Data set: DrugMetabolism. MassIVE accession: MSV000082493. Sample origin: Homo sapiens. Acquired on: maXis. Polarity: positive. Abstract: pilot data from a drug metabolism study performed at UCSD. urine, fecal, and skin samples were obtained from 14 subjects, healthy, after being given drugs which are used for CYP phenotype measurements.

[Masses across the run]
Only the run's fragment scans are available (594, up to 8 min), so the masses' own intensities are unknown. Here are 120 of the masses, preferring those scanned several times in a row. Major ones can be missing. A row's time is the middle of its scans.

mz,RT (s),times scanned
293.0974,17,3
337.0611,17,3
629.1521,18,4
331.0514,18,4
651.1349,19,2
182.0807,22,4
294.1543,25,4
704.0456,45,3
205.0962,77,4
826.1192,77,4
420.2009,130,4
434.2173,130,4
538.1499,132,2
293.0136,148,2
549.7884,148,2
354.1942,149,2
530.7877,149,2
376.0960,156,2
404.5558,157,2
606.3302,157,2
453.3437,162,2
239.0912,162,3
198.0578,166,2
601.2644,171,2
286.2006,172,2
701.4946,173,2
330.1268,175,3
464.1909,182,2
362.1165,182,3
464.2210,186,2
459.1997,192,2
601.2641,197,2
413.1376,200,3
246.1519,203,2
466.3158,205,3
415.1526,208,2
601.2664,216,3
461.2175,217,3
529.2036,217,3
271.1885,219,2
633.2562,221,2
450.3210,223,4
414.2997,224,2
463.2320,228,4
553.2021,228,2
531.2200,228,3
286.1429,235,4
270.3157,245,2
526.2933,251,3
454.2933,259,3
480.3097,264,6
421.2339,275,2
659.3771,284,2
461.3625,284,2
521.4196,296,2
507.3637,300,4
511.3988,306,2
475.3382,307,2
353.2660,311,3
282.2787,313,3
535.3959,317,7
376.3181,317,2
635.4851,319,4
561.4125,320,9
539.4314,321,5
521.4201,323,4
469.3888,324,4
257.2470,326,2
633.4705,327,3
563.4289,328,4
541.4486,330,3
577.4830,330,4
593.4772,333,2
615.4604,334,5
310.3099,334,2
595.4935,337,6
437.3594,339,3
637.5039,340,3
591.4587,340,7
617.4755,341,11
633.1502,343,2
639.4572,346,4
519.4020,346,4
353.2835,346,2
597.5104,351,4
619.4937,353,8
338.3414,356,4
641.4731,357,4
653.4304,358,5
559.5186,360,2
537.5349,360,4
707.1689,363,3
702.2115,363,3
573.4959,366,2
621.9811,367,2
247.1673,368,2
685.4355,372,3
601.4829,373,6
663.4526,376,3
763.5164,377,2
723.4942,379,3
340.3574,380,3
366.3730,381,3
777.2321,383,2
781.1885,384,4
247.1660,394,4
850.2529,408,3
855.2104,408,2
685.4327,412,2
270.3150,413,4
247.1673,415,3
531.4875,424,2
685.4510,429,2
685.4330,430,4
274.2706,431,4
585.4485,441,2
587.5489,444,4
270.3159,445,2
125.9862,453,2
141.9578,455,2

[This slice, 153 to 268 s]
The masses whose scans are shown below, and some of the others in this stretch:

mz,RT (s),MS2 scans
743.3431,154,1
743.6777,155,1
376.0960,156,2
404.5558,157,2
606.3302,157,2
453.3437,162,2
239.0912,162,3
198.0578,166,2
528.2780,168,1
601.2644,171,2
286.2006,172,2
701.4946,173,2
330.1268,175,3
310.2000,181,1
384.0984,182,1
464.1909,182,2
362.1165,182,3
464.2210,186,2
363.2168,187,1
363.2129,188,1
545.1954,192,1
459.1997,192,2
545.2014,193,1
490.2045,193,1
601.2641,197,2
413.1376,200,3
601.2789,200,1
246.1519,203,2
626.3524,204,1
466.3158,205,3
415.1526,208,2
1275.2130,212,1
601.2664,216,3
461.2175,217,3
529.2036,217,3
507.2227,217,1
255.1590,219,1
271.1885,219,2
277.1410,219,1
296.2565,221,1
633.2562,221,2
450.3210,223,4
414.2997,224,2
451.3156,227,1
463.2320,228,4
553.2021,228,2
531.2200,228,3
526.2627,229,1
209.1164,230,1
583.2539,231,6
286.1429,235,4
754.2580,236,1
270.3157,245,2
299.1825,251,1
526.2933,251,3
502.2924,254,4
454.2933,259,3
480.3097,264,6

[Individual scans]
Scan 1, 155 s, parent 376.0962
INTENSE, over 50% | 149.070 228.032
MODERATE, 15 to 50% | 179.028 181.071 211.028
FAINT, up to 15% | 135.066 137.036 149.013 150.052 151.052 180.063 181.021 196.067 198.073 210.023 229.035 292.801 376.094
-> C17H17N3O5S, [M+H]+: COc1ccc2[nH]c(S(=O)Cc3ncc(C(=O)O)c(OC)c3C)nc2c1 or an isomer (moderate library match).
Peak formulas, by exact mass:
  376.094 C17H18N3O5S+ precursor
  228.032 C9H10NO4S+
  198.073 C9H12NO4+
  179.028 C8H7N2OS+
  149.070 C8H9N2O+

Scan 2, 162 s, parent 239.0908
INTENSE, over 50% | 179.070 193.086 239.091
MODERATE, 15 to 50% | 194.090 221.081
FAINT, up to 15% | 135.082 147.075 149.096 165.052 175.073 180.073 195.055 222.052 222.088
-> Ion C12H15O5+, likely [M+H]+ of C12H14O5; structure open.
Peak formulas, by exact mass:
  239.091 C12H15O5+ precursor
  221.081 C12H13O4+ (H2O lost)
  193.086 C11H13O3+ (CH2O2 lost)
  179.070 C10H11O3+ (C2H4O2 lost)
Structure candidates for C12H14O5 [M+H]+, most likely first:
  3-carboxy-4-methyl-5-propylene-2-furanpropanoic acid, CC=Cc1oc(CCC(=O)O)c(C(=O)O)c1C 35%
  3,4-dimethyl-5-carboxyethyl-2-furanacrylic acid, Cc1c(C=CC(=O)O)oc(CCC(=O)O)c1C 14%
  CC1=CC(=O)C(CC(=O)O)(CC(=O)O)C(C)=C1 4%
  CC1=CC=C(C)C(CC(=O)O)(CC(=O)O)C1=O 3%
  other 44%

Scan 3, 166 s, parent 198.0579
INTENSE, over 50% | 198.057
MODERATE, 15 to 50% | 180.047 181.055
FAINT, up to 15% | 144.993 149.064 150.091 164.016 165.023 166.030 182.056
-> Ion formula C9H12NO2S+; adduct and structure open.
Peak formulas, by exact mass:
  198.057 C9H12NO2S+ precursor
  180.047 C9H10NOS+ (H2O lost)
  166.030 C8H8NOS+ (CH4O lost)
  164.016 C8H6NOS+
  150.091 C9H12NO+ (OS lost)

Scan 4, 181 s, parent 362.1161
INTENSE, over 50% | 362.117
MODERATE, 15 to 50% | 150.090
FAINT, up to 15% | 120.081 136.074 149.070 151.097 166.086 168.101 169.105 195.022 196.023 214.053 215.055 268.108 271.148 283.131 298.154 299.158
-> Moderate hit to Omeprazole sulfone, COc1ccc2[nH]c(S(=O)(=O)Cc3ncc(C)c(OC)c3C)nc2c1; C17H19N3O4S as [M+H]+. The formula is firmer than the structure.
Peak formulas, by exact mass:
  362.117 C17H20N3O4S+ precursor
  298.154 C17H20N3O2+ (O2S lost)
  214.053 C9H12NO3S+
  168.101 C9H14NO2+
  166.086 C9H12NO2+
  150.090 C9H12NO+
  149.070 C8H9N2O+
  136.074 C8H10NO+
  120.081 C8H10N+

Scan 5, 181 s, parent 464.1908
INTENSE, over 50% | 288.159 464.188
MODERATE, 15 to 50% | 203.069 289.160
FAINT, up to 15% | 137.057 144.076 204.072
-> Ion C23H30NO9+, likely [M+H]+ of C23H29NO9; structure open. Class: Organooxygen compounds.
Peak formulas, by exact mass:
  464.188 C23H30NO9+ precursor
  288.159 C17H22NO3+
  203.069 C12H11O3+
Structure candidates for C23H29NO9 [M+H]+, most likely first:
  COc1cc(C=CC=CC(=O)N2CCCCC2)ccc1OC1OC(C(=O)O)C(O)C(O)C1O (in silico) 20%
  other 80%

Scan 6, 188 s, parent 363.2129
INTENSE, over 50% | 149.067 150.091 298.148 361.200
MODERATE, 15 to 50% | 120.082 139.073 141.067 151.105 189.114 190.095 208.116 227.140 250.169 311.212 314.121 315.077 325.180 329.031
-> Unassigned.

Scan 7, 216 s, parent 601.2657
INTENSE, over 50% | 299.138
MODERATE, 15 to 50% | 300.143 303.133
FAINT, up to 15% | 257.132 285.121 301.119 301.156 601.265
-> Ion formula C33H37N4O7+; adduct and structure open. Class: Tetrapyrroles and derivatives.
Peak formulas, by exact mass:
  601.265 C33H37N4O7+ precursor
  303.133 C16H19N2O4+
  299.138 C17H19N2O3+

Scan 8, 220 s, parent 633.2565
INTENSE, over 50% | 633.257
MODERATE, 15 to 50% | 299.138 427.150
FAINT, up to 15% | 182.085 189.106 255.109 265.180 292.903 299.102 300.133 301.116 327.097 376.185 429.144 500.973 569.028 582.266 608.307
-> Ion formula probably C33H37N4O9+. The call may need more than this one scan.
Peak formulas, by exact mass:
  633.257 C33H37N4O9+ precursor
  376.185 C19H26N3O5+
  301.116 C16H17N2O4+
  300.133 C16H18N3O3+
  299.138 C17H19N2O3+
  299.102 C16H15N2O4+
  265.180 C16H25O3+

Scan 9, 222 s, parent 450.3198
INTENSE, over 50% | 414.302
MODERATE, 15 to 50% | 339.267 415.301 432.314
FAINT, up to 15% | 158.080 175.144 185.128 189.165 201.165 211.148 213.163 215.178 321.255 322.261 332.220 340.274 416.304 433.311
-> Glycoursodeoxycholic acid, CC(CCC(=O)NCC(=O)O)C1CCC2C3C(O)CC4CC(O)CCC4(C)C3CCC12C or a close isomer (C26H43NO5, [M+H]+). Class: Steroids and steroid derivatives.
Peak formulas, by exact mass:
  414.302 C26H40NO3+ (2 H2O lost)
  339.267 C24H35O+
  332.220 C20H30NO3+
  321.255 C24H33+
  215.178 C16H23+
  213.163 C16H21+
  211.148 C16H19+
  201.165 C15H21+
  189.165 C14H21+
  158.080 C7H12NO3+

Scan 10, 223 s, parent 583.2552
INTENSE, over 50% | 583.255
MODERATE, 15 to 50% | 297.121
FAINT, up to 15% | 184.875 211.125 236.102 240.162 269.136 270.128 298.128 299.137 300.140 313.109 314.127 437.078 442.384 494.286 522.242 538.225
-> Ion formula probably C33H35N4O6+.
Peak formulas, by exact mass:
  583.255 C33H35N4O6+ precursor
  522.242 C32H32N3O4+ (CH3NO2 lost)
  314.127 C20H16N3O+
  313.109 C19H13N4O+
  298.128 C14H20NO6+
  270.128 C20H16N+
  236.102 C11H14N3O3+

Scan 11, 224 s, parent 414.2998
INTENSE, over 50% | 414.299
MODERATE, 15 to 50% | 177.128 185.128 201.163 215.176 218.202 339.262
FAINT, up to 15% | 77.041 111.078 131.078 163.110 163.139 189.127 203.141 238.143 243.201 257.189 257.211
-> Ion formula C26H40NO3+; adduct and structure open. This scan alone may not settle the call.
Peak formulas, by exact mass:
  414.299 C26H40NO3+ precursor
  257.211 C15H29O3+
  257.189 C18H25O+
  238.143 C13H20NO3+
  215.176 C16H23+
  203.141 C14H19O+
  201.163 C15H21+
  189.127 C13H17O+
  177.128 C12H17O+
  163.110 C11H15O+
  111.078 C7H11O+
Structure candidates for C26H41NO4 [M+H-H2O]+, most likely first:
  CC(CCC(=O)NCC(=O)O)C1CCC2C3CC=C4CC(O)CCC4(C)C3CCC12C 28%
  other 72%

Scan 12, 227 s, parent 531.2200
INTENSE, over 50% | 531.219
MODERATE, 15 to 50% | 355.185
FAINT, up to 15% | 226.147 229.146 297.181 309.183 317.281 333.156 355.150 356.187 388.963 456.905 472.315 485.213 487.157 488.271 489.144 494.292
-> Ion formula probably C26H36NaO10+.

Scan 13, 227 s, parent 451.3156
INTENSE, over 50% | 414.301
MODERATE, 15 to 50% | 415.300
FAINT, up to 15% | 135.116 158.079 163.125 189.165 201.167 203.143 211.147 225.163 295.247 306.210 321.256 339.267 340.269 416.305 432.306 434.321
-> Ion formula probably C25H43N2O5+. Much of the strong signal is not assigned to this ion.

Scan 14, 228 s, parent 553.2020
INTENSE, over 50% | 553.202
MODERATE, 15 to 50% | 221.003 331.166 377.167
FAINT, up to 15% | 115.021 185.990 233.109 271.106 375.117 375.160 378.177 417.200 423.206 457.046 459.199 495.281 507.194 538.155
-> Mass differences fit CH2O2 to 507.194, C6H8O6 to 377.167.

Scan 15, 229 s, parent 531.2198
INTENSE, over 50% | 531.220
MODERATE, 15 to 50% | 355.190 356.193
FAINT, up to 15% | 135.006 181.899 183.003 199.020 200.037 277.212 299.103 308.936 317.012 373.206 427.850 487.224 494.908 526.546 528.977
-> Ion formula probably C26H36NaO10+.
Peak formulas, by exact mass:
  531.220 C26H36NaO10+ precursor
  487.224 C25H36NaO8+ (CO2 lost)
  277.212 C16H30NaO2+
  199.020 C6H8NaO6+

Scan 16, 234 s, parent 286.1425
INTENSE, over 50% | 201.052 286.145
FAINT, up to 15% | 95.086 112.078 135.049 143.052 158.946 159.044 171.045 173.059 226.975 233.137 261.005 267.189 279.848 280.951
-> Ion formula C17H20NO3+; adduct and structure open. This scan alone may not settle the call.
Peak formulas, by exact mass:
  286.145 C17H20NO3+ precursor
  201.052 C12H9O3+ (C5H11N lost)
  173.059 C11H9O2+
  171.045 C11H7O2+
  159.044 C10H7O2+
  95.086 C7H11+

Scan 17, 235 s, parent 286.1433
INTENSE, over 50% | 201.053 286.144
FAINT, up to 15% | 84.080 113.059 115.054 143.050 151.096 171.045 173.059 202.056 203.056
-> C17H19NO3, seen as [M+H]+. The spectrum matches Piperine, O=C(C=CC=Cc1ccc2c(c1)OCO2)N1CCCCC1 (MSI level 2).
Peak formulas, by exact mass:
  286.144 C17H20NO3+ precursor
  201.053 C12H9O3+ (C5H11N lost)
  173.059 C11H9O2+
  143.050 C10H7O+
  115.054 C9H7+
  84.080 C5H10N+ tetrahydropyridinium (piperidine type)

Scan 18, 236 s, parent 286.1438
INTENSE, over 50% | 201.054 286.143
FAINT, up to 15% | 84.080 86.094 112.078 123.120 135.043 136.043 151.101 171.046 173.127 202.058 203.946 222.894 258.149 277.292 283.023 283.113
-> Ion formula C17H20NO3+; adduct and structure open. Class: Benzodioxoles. This scan alone may not settle the call.
Peak formulas, by exact mass:
  286.143 C17H20NO3+ precursor
  258.149 C16H20NO2+ (CO lost)
  201.054 C12H9O3+ (C5H11N lost)
  135.043 C8H7O2+
  86.094 C5H12N+
  84.080 C5H10N+

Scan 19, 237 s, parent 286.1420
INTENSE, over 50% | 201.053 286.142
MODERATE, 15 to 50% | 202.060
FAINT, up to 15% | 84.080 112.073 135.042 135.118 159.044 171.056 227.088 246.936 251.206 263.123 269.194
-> [M+H]+ of C17H19NO3, probably Piperine, O=C(C=CC=Cc1ccc2c(c1)OCO2)N1CCCCC1. Class: Benzodioxoles.
Peak formulas, by exact mass:
  286.142 C17H20NO3+ precursor
  201.053 C12H9O3+ (C5H11N lost)
  159.044 C10H7O2+
  135.118 C10H15+
  135.042 C8H7O2+
  84.080 C5H10N+ tetrahydropyridinium (piperidine type)
Structure candidates for C17H19NO3 [M+H]+, most likely first:
  Piperine, O=C(C=CC=Cc1ccc2c(c1)OCO2)N1CCCCC1 87%
  other 13%

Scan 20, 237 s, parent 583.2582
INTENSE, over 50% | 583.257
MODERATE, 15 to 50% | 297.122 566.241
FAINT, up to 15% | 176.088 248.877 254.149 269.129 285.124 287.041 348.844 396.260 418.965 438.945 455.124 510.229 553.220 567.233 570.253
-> Ion formula probably C33H35N4O6+. This scan alone may not settle the call.
Peak formulas, by exact mass:
  583.257 C33H35N4O6+ precursor
  510.229 C32H32NO5+ (CH3N3O lost)
  455.124 C26H19N2O6+
  297.122 C17H17N2O3+
  254.149 C12H20N3O3+
Structure candidates for C33H34N4O6 [M+H]+, most likely first:
  C=Cc1c(C=C2NC(=O)C(CCC(=O)O)=C2C)[nH]c(C=c2[nH]c(=CC3=NC(=O)C(CCC(=O)O)=C3C)c(C)c2C=C)c1C 10%
  C=CC1=C(C)C(=O)NC1=Cc1[nH]c(C=c2[nH]c(=CC3=NC(=O)C(C)=C3C=C)c(C)c2CCC(=O)O)c(CCC(=O)O)c1C 4%
  other 86%

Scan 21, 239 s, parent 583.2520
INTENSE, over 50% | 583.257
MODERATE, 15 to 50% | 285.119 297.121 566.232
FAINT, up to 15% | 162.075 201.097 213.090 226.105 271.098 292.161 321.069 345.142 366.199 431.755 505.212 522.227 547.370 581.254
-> Ion formula probably C33H35N4O6+. This scan alone may not settle the call.
Peak formulas, by exact mass:
  566.232 C33H32N3O6+ (NH3 lost)
  505.212 C32H29N2O4+ (CH6N2O2 lost)
  345.142 C18H21N2O5+
  213.090 C14H13O2+
  201.097 C7H13N4O3+
  162.075 C6H12NO4+
Structure candidates for C33H34N4O6 [M+H]+, most likely first:
  C=Cc1c(C=C2NC(=O)C(CCC(=O)O)=C2C)[nH]c(C=c2[nH]c(=CC3=NC(=O)C(CCC(=O)O)=C3C)c(C)c2C=C)c1C 12%
  C=CC1=C(C)C(=O)NC1=Cc1[nH]c(C=c2[nH]c(=CC3=NC(=O)C(C)=C3C=C)c(C)c2CCC(=O)O)c(CCC(=O)O)c1C 5%
  other 83%

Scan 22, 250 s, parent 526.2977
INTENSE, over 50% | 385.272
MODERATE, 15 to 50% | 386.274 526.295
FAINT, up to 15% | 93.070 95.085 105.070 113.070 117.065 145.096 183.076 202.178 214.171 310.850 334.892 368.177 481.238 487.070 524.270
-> Tentatively the lipid LPE 22:6 (C27H44NO7P, [M+H]+). This scan alone may not settle the call.
Peak formulas, by exact mass:
  526.295 C27H45NO7P+ precursor
  481.238 C25H38O7P+ (C2H7N lost)
  385.272 C25H37O3+
  202.178 C11H24NO2+
  183.076 C6H16O4P+
  105.070 C8H9+
  95.085 C7H11+
  93.070 C7H9+

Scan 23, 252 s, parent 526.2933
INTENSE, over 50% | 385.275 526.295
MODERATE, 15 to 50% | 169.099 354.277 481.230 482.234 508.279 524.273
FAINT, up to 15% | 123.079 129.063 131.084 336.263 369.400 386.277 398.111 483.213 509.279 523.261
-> Lipid: LPE 22:6 (C27H44NO7P, [M+H]+).
Peak formulas, by exact mass:
  526.295 C27H45NO7P+ precursor
  508.279 C27H43NO6P+ (H2O lost)
  481.230 C25H38O7P+ (C2H7N lost)
  385.275 C25H37O3+
  336.263 C17H39NO3P+
  131.084 C10H11+
  123.079 C8H11O+

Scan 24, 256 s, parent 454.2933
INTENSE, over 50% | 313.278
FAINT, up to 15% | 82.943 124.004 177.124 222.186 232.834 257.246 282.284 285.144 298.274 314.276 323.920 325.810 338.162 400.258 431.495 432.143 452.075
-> Ion formula C21H45NO7P+; adduct and structure open. Much of the strong signal is not assigned to this ion.

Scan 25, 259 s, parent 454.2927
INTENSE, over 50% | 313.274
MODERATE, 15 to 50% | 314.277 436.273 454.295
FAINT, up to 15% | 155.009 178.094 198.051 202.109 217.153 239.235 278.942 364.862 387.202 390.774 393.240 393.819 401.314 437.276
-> [M+H]+ of LPE 16:0, C21H44NO7P (rule-based lipid annotation).
Peak formulas, by exact mass:
  454.295 C21H45NO7P+ precursor
  393.240 C19H38O6P+ (C2H7NO lost)
  313.274 C19H37O3+
  198.051 C5H13NO5P+
  155.009 C3H8O5P+

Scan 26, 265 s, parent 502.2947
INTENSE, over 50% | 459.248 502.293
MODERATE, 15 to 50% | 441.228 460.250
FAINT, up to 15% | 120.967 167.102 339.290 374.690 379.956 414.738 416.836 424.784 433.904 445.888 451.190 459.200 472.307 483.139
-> Ion C23H46NNaO7P+, likely [M+Na]+ of C23H46NO7P; structure open. Class: Glycerophospholipids. This scan alone may not settle the call.
Peak formulas, by exact mass:
  502.293 C23H46NNaO7P+ precursor
  459.248 C21H41NaO7P+ (C2H5N lost)
  339.290 C21H39O3+
  167.102 C8H16NaO2+
  120.967 C2H2O4P+

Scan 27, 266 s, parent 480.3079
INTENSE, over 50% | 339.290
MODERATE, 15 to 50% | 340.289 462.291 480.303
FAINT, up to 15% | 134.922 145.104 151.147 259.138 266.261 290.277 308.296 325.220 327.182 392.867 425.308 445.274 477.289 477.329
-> [M+H]+ of LPE 18:1, C23H46NO7P (rule-based lipid annotation).
Peak formulas, by exact mass:
  480.303 C23H47NO7P+ precursor
  445.274 C23H42O6P+ (H2O + NH3 lost)
  339.290 C21H39O3+
  308.296 C20H38NO+
  151.147 C11H19+

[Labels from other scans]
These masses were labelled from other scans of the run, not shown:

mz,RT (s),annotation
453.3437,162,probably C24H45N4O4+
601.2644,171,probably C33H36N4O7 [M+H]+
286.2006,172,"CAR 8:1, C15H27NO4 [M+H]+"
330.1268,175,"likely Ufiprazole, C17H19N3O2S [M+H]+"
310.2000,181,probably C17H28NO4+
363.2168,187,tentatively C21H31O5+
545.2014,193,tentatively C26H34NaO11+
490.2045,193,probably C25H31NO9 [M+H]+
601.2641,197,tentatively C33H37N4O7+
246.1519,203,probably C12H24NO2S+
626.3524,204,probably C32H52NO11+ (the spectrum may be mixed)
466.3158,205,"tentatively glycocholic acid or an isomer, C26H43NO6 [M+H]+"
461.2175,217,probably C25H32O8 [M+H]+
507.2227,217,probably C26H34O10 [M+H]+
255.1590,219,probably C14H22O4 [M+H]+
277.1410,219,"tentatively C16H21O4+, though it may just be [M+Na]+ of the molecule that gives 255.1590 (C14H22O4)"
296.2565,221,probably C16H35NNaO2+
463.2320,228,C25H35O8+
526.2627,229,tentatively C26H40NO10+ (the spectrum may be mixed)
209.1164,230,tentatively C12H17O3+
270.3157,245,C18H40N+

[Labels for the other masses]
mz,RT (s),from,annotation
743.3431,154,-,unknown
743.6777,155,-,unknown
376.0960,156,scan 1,"tentatively COc1ccc2[nH]c(S(=O)Cc3ncc(C(=O)O)c(OC)c3C)nc2c1 or an isomer, C17H17N3O5S [M+H]+"
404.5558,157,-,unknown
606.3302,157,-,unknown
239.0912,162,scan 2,probably C12H14O5 [M+H]+
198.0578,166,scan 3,C9H12NO2S+
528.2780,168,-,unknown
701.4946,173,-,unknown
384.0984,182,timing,probably [M+Na]+ of the molecule that gives 362.1165 (tentatively Omeprazole sulfone or an isomer)
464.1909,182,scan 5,probably C23H29NO9 [M+H]+
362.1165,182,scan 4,"tentatively Omeprazole sulfone or an isomer, C17H19N3O4S [M+H]+"
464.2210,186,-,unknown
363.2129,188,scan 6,unknown
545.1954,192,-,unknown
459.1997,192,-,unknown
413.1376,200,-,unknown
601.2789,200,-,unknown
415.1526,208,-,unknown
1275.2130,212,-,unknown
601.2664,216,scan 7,C33H37N4O7+
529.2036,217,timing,probably [M+Na]+ of the molecule that gives 507.2227 (C26H34O10)
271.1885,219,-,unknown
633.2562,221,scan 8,tentatively C33H37N4O9+
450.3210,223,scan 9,"Glycoursodeoxycholic acid or an isomer, C26H43NO5 [M+H]+"
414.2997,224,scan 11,probably C26H40NO3+
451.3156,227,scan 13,tentatively C25H43N2O5+ (the spectrum may be mixed)
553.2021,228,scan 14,unknown
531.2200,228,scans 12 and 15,tentatively C26H36NaO10+
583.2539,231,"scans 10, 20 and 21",tentatively C33H35N4O6+
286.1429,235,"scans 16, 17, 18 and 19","putatively Piperine, C17H19NO3 [M+H]+"
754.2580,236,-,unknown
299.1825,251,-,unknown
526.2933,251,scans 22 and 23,"LPE 22:6, C27H44NO7P [M+H]+"
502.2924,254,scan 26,probably C23H46NO7P [M+Na]+
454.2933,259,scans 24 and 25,"LPE 16:0, C21H44NO7P [M+H]+"
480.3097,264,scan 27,"LPE 18:1, C23H46NO7P [M+H]+"

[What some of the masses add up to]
- At 182 s, 2 masses probably come from one molecule, tentatively Omeprazole sulfone or an isomer (C17H19N3O4S): 362.1165 [M+H]+ and 384.0984 [M+Na]+.
- At 217 s, 2 masses probably come from one molecule, C26H34O10: 507.2227 [M+H]+ and 529.2036 [M+Na]+.